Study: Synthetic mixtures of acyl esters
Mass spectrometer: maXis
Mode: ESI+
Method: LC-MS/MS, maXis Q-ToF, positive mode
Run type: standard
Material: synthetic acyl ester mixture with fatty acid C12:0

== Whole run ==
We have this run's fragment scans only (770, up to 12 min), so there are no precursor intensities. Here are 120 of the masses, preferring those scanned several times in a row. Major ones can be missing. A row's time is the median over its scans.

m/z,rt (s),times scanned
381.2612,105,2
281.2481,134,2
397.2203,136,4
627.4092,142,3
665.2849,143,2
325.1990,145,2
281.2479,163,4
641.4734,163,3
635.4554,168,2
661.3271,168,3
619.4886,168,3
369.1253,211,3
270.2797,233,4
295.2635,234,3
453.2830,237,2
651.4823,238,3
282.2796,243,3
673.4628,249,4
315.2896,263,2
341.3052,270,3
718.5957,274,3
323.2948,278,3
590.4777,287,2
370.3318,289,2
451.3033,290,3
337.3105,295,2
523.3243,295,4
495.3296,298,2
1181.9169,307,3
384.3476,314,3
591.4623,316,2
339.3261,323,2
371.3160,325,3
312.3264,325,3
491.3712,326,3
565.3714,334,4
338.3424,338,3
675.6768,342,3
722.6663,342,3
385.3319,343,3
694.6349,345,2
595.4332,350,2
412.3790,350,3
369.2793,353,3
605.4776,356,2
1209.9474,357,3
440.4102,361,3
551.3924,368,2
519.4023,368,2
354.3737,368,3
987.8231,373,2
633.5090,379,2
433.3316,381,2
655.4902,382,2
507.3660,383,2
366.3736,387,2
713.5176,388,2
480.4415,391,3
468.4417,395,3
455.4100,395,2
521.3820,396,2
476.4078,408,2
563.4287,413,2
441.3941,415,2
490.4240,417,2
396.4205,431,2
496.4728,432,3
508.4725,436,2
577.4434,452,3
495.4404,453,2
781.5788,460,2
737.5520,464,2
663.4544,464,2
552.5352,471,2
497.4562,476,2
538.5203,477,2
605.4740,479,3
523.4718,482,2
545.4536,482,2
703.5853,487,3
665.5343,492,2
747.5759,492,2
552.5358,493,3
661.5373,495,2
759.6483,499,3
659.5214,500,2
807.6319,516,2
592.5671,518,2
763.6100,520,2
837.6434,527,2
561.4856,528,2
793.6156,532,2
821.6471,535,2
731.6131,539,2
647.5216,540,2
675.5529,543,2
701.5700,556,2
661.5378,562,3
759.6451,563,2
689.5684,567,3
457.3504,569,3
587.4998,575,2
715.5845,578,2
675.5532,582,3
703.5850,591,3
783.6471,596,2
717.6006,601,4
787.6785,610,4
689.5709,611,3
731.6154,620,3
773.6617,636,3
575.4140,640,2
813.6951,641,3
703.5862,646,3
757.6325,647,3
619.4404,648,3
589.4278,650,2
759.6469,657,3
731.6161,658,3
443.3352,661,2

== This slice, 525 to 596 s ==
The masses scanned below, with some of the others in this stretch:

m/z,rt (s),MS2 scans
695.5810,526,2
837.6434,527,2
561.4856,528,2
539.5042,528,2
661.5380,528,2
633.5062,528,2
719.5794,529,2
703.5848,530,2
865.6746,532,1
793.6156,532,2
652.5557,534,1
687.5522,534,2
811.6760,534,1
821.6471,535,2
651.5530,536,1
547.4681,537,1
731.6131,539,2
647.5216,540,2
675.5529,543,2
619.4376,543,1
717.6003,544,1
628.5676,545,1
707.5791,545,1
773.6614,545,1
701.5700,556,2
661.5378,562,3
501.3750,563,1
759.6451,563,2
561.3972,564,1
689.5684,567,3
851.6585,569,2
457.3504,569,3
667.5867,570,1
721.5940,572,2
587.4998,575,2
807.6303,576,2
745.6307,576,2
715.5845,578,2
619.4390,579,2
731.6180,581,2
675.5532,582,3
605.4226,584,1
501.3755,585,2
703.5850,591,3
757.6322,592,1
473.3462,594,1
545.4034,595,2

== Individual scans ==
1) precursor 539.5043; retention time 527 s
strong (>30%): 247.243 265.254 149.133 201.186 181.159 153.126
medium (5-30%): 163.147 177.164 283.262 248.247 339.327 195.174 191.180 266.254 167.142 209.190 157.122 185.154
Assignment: Ion formula C34H67O4+; adduct and structure open. Class: Fatty Acyls.
Peaks: 339.327: C22H43O2+; 283.262: C18H35O2+; 247.243: C18H31+; 209.190: C14H25O+; 201.186: C12H25O2+; 195.174: C13H23O+; 191.180: C14H23+; 185.154: C11H21O2+; 181.159: C12H21O+; 177.164: C13H21+; 157.122: C9H17O2+; 149.133: C11H17+

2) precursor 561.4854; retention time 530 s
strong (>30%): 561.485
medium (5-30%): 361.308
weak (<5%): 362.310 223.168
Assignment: Tentative composition C34H66NaO4+.
Peaks: 561.485: C34H66NaO4+ precursor; 361.308: C22H42NaO2+; 223.168: C12H24NaO2+

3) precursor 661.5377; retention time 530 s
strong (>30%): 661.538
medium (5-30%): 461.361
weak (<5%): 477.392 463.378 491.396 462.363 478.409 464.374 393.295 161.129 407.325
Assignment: Tentative composition C39H74NaO6+.
Peaks: 661.538: C39H74NaO6+ precursor; 463.378: C29H51O4+; 461.361: C27H50NaO4+

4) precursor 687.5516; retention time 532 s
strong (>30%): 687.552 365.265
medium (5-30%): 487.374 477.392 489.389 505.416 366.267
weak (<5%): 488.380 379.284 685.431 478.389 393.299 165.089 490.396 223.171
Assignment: Tentative composition C41H76NaO6+.
Peaks: 687.552: C41H76NaO6+ precursor; 487.374: C29H52NaO4+; 393.299: C24H41O4+; 379.284: C23H39O4+; 365.265: C20H38NaO4+; 165.089: C8H14NaO2+

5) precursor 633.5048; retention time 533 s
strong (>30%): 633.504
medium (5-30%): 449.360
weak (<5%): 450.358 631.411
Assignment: Tentative composition C37H70NaO6+. A better scan would help confirm this.
Peaks: 633.504: C37H70NaO6+ precursor; 449.360: C26H50NaO4+

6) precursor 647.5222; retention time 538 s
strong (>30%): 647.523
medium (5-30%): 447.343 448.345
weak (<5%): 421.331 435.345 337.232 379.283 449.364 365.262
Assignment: Tentative composition C38H72NaO6+.

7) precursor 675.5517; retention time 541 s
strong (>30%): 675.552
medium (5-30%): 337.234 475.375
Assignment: Tentative composition C40H76NaO6+.
Peaks: 675.552: C40H76NaO6+ precursor; 475.375: C28H52NaO4+; 337.234: C18H34NaO4+

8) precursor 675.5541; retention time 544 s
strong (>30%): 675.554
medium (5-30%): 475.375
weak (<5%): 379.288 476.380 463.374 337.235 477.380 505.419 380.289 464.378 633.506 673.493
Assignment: Tentative composition C40H76NaO6+.

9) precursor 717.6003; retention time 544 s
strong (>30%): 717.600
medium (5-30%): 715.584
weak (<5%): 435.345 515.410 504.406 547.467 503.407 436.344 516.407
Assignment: Tentative composition C43H82NaO6+. A better scan would help confirm this.

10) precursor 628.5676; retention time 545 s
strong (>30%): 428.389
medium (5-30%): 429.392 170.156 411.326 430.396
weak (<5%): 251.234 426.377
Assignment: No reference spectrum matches. Ranked ion formulas (unconfirmed): C41H74NO3+ 0.15.

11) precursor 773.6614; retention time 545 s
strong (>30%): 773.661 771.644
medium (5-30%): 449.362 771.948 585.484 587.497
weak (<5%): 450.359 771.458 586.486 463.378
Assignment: Tentative composition C47H90NaO6+. A better scan would help confirm this.

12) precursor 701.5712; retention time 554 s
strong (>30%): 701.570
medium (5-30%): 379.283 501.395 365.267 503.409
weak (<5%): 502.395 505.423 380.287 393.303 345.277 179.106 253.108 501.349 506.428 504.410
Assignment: Tentative composition C42H78NaO6+.
Peaks: 701.570: C42H78NaO6+ precursor; 505.423: C30H58NaO4+; 365.267: C20H38NaO4+; 345.277: C21H38NaO2+; 179.106: C11H15O2+

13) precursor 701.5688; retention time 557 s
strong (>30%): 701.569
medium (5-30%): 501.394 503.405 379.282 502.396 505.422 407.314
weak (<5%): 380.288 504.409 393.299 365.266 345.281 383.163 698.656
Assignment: Tentative composition C42H78NaO6+.

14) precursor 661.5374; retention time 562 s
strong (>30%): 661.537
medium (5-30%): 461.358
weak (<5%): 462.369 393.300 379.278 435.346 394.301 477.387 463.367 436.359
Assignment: Ion formula C39H74NaO6+; adduct and structure open.

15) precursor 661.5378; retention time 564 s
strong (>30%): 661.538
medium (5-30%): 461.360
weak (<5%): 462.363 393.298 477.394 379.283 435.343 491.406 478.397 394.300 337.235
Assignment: Tentative composition C39H74NaO6+.
Peaks: 661.538: C39H74NaO6+ precursor; 491.406: C29H56NaO4+; 477.394: C30H53O4+; 461.360: C27H50NaO4+; 435.343: C25H48NaO4+; 393.298: C22H42NaO4+; 337.235: C18H34NaO4+

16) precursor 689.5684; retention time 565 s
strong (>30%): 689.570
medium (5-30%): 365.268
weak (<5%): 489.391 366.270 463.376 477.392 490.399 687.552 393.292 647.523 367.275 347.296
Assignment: Tentative composition C41H78NaO6+.
Peaks: 689.570: C41H78NaO6+ precursor; 647.523: C38H72NaO6+; 489.391: C29H54NaO4+; 477.392: C28H54NaO4+; 463.376: C27H52NaO4+; 365.268: C22H37O4+

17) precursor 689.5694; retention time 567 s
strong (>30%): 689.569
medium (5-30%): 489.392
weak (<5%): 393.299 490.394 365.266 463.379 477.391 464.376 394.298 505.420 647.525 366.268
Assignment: Tentative composition C41H78NaO6+.
Peaks: 689.569: C41H78NaO6+ precursor; 489.392: C29H54NaO4+; 477.391: C28H54NaO4+; 463.379: C29H51O4+; 393.299: C24H41O4+; 365.266: C20H38NaO4+

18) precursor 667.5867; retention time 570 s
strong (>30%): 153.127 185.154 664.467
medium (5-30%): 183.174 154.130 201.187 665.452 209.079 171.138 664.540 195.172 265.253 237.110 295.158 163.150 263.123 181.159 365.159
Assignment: Tentative composition C41H79O6+.
Peaks: 265.253: C18H33O+; 185.154: C11H21O2+; 183.174: C12H23O+; 181.159: C12H21O+; 171.138: C10H19O2+; 153.127: C10H17O+

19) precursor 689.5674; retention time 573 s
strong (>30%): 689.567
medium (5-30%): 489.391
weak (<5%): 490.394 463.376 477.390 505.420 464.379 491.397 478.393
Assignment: Tentative composition C41H78NaO6+. A better scan would help confirm this.
Peaks: 689.567: C41H78NaO6+ precursor; 489.391: C29H54NaO4+; 477.390: C28H54NaO4+; 463.376: C27H52NaO4+

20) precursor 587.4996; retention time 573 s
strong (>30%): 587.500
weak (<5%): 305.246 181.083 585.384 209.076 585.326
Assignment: Tentative composition C36H68NaO4+. A better scan would help confirm this.
Peaks: 587.500: C36H68NaO4+ precursor; 305.246: C18H34NaO2+; 181.083: C8H14NaO3+

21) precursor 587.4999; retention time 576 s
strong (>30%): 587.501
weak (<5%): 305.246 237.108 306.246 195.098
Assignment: Tentative composition C36H68NaO4+. A better scan would help confirm this.
Peaks: 587.501: C36H68NaO4+ precursor; 305.246: C18H34NaO2+; 195.098: C9H16NaO3+

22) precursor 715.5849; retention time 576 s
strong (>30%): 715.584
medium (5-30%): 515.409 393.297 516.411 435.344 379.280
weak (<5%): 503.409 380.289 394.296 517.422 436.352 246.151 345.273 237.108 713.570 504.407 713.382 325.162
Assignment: Tentative composition C43H80NaO6+.
Peaks: 715.584: C43H80NaO6+ precursor; 517.422: C31H58NaO4+; 515.409: C31H56NaO4+; 435.344: C25H48NaO4+; 393.297: C22H42NaO4+; 325.162: C15H26NaO6+

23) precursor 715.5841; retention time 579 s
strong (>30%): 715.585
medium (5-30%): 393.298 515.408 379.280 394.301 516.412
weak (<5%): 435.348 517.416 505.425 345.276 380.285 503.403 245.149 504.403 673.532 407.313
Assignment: Tentative composition C43H80NaO6+.
Peaks: 715.585: C43H80NaO6+ precursor; 515.408: C31H56NaO4+; 505.425: C32H57O4+; 435.348: C27H47O4+; 407.313: C23H44NaO4+; 393.298: C22H42NaO4+; 345.276: C21H38NaO2+

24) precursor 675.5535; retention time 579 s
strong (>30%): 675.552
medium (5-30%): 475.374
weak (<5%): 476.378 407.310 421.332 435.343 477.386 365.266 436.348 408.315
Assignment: Ion formula C40H76NaO6+; adduct and structure open.

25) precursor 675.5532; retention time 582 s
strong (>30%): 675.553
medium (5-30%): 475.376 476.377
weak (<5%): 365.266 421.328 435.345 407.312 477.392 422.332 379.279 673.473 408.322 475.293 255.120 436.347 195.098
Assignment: Likely formula C40H76O6 ([M+Na]+, ion C40H76NaO6+). Class: Glycerolipids.
Peaks: 675.553: C40H76NaO6+ precursor; 477.392: C28H54NaO4+; 475.376: C28H52NaO4+; 435.345: C25H48NaO4+; 421.328: C24H46NaO4+; 407.312: C23H44NaO4+; 365.266: C20H38NaO4+; 255.120: C11H20NaO5+; 195.098: C9H16NaO3+

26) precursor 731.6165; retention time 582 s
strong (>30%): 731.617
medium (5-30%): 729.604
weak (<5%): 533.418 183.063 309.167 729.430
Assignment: Tentative composition C44H84NaO6+.
Peaks: 731.617: C44H84NaO6+ precursor; 533.418: C31H58NaO5+; 309.167: C15H26NaO5+; 183.063: C7H12NaO4+

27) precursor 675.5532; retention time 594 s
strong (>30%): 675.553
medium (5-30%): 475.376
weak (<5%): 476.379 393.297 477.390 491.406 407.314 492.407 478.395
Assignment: Likely formula C40H76O6 ([M+Na]+, ion C40H76NaO6+). Class: Glycerolipids.
Peaks: 675.553: C40H76NaO6+ precursor; 491.406: C29H56NaO4+; 475.376: C28H52NaO4+; 407.314: C23H44NaO4+; 393.297: C22H42NaO4+

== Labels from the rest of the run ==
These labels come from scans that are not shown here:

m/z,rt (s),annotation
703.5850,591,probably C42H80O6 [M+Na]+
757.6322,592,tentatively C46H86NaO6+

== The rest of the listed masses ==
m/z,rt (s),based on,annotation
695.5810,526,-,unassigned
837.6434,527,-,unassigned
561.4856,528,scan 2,tentatively C34H66NaO4+
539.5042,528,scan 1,C34H67O4+
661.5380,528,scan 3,tentatively C39H74NaO6+
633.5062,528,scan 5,tentatively C37H70NaO6+
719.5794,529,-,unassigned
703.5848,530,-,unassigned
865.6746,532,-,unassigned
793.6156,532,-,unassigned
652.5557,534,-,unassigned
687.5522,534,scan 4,tentatively C41H76NaO6+
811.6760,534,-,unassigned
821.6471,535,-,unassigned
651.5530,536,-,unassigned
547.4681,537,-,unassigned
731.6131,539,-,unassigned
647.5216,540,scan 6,tentatively C38H72NaO6+
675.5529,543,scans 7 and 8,tentatively C40H76NaO6+
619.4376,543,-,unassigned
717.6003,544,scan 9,tentatively C43H82NaO6+
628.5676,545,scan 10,unassigned
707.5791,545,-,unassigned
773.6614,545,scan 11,tentatively C47H90NaO6+
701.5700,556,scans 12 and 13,tentatively C42H78NaO6+
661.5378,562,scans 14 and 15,probably C39H74NaO6+
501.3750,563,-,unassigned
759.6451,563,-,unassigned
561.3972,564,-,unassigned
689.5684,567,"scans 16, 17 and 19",tentatively C41H78NaO6+
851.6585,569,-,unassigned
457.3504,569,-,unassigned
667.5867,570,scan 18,tentatively C41H79O6+
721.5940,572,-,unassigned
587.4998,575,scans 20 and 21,tentatively C36H68NaO4+
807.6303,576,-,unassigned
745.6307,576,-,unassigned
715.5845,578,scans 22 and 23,tentatively C43H80NaO6+
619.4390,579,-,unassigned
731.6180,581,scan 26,tentatively C44H84NaO6+
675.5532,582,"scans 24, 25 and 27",probably C40H76O6 [M+Na]+
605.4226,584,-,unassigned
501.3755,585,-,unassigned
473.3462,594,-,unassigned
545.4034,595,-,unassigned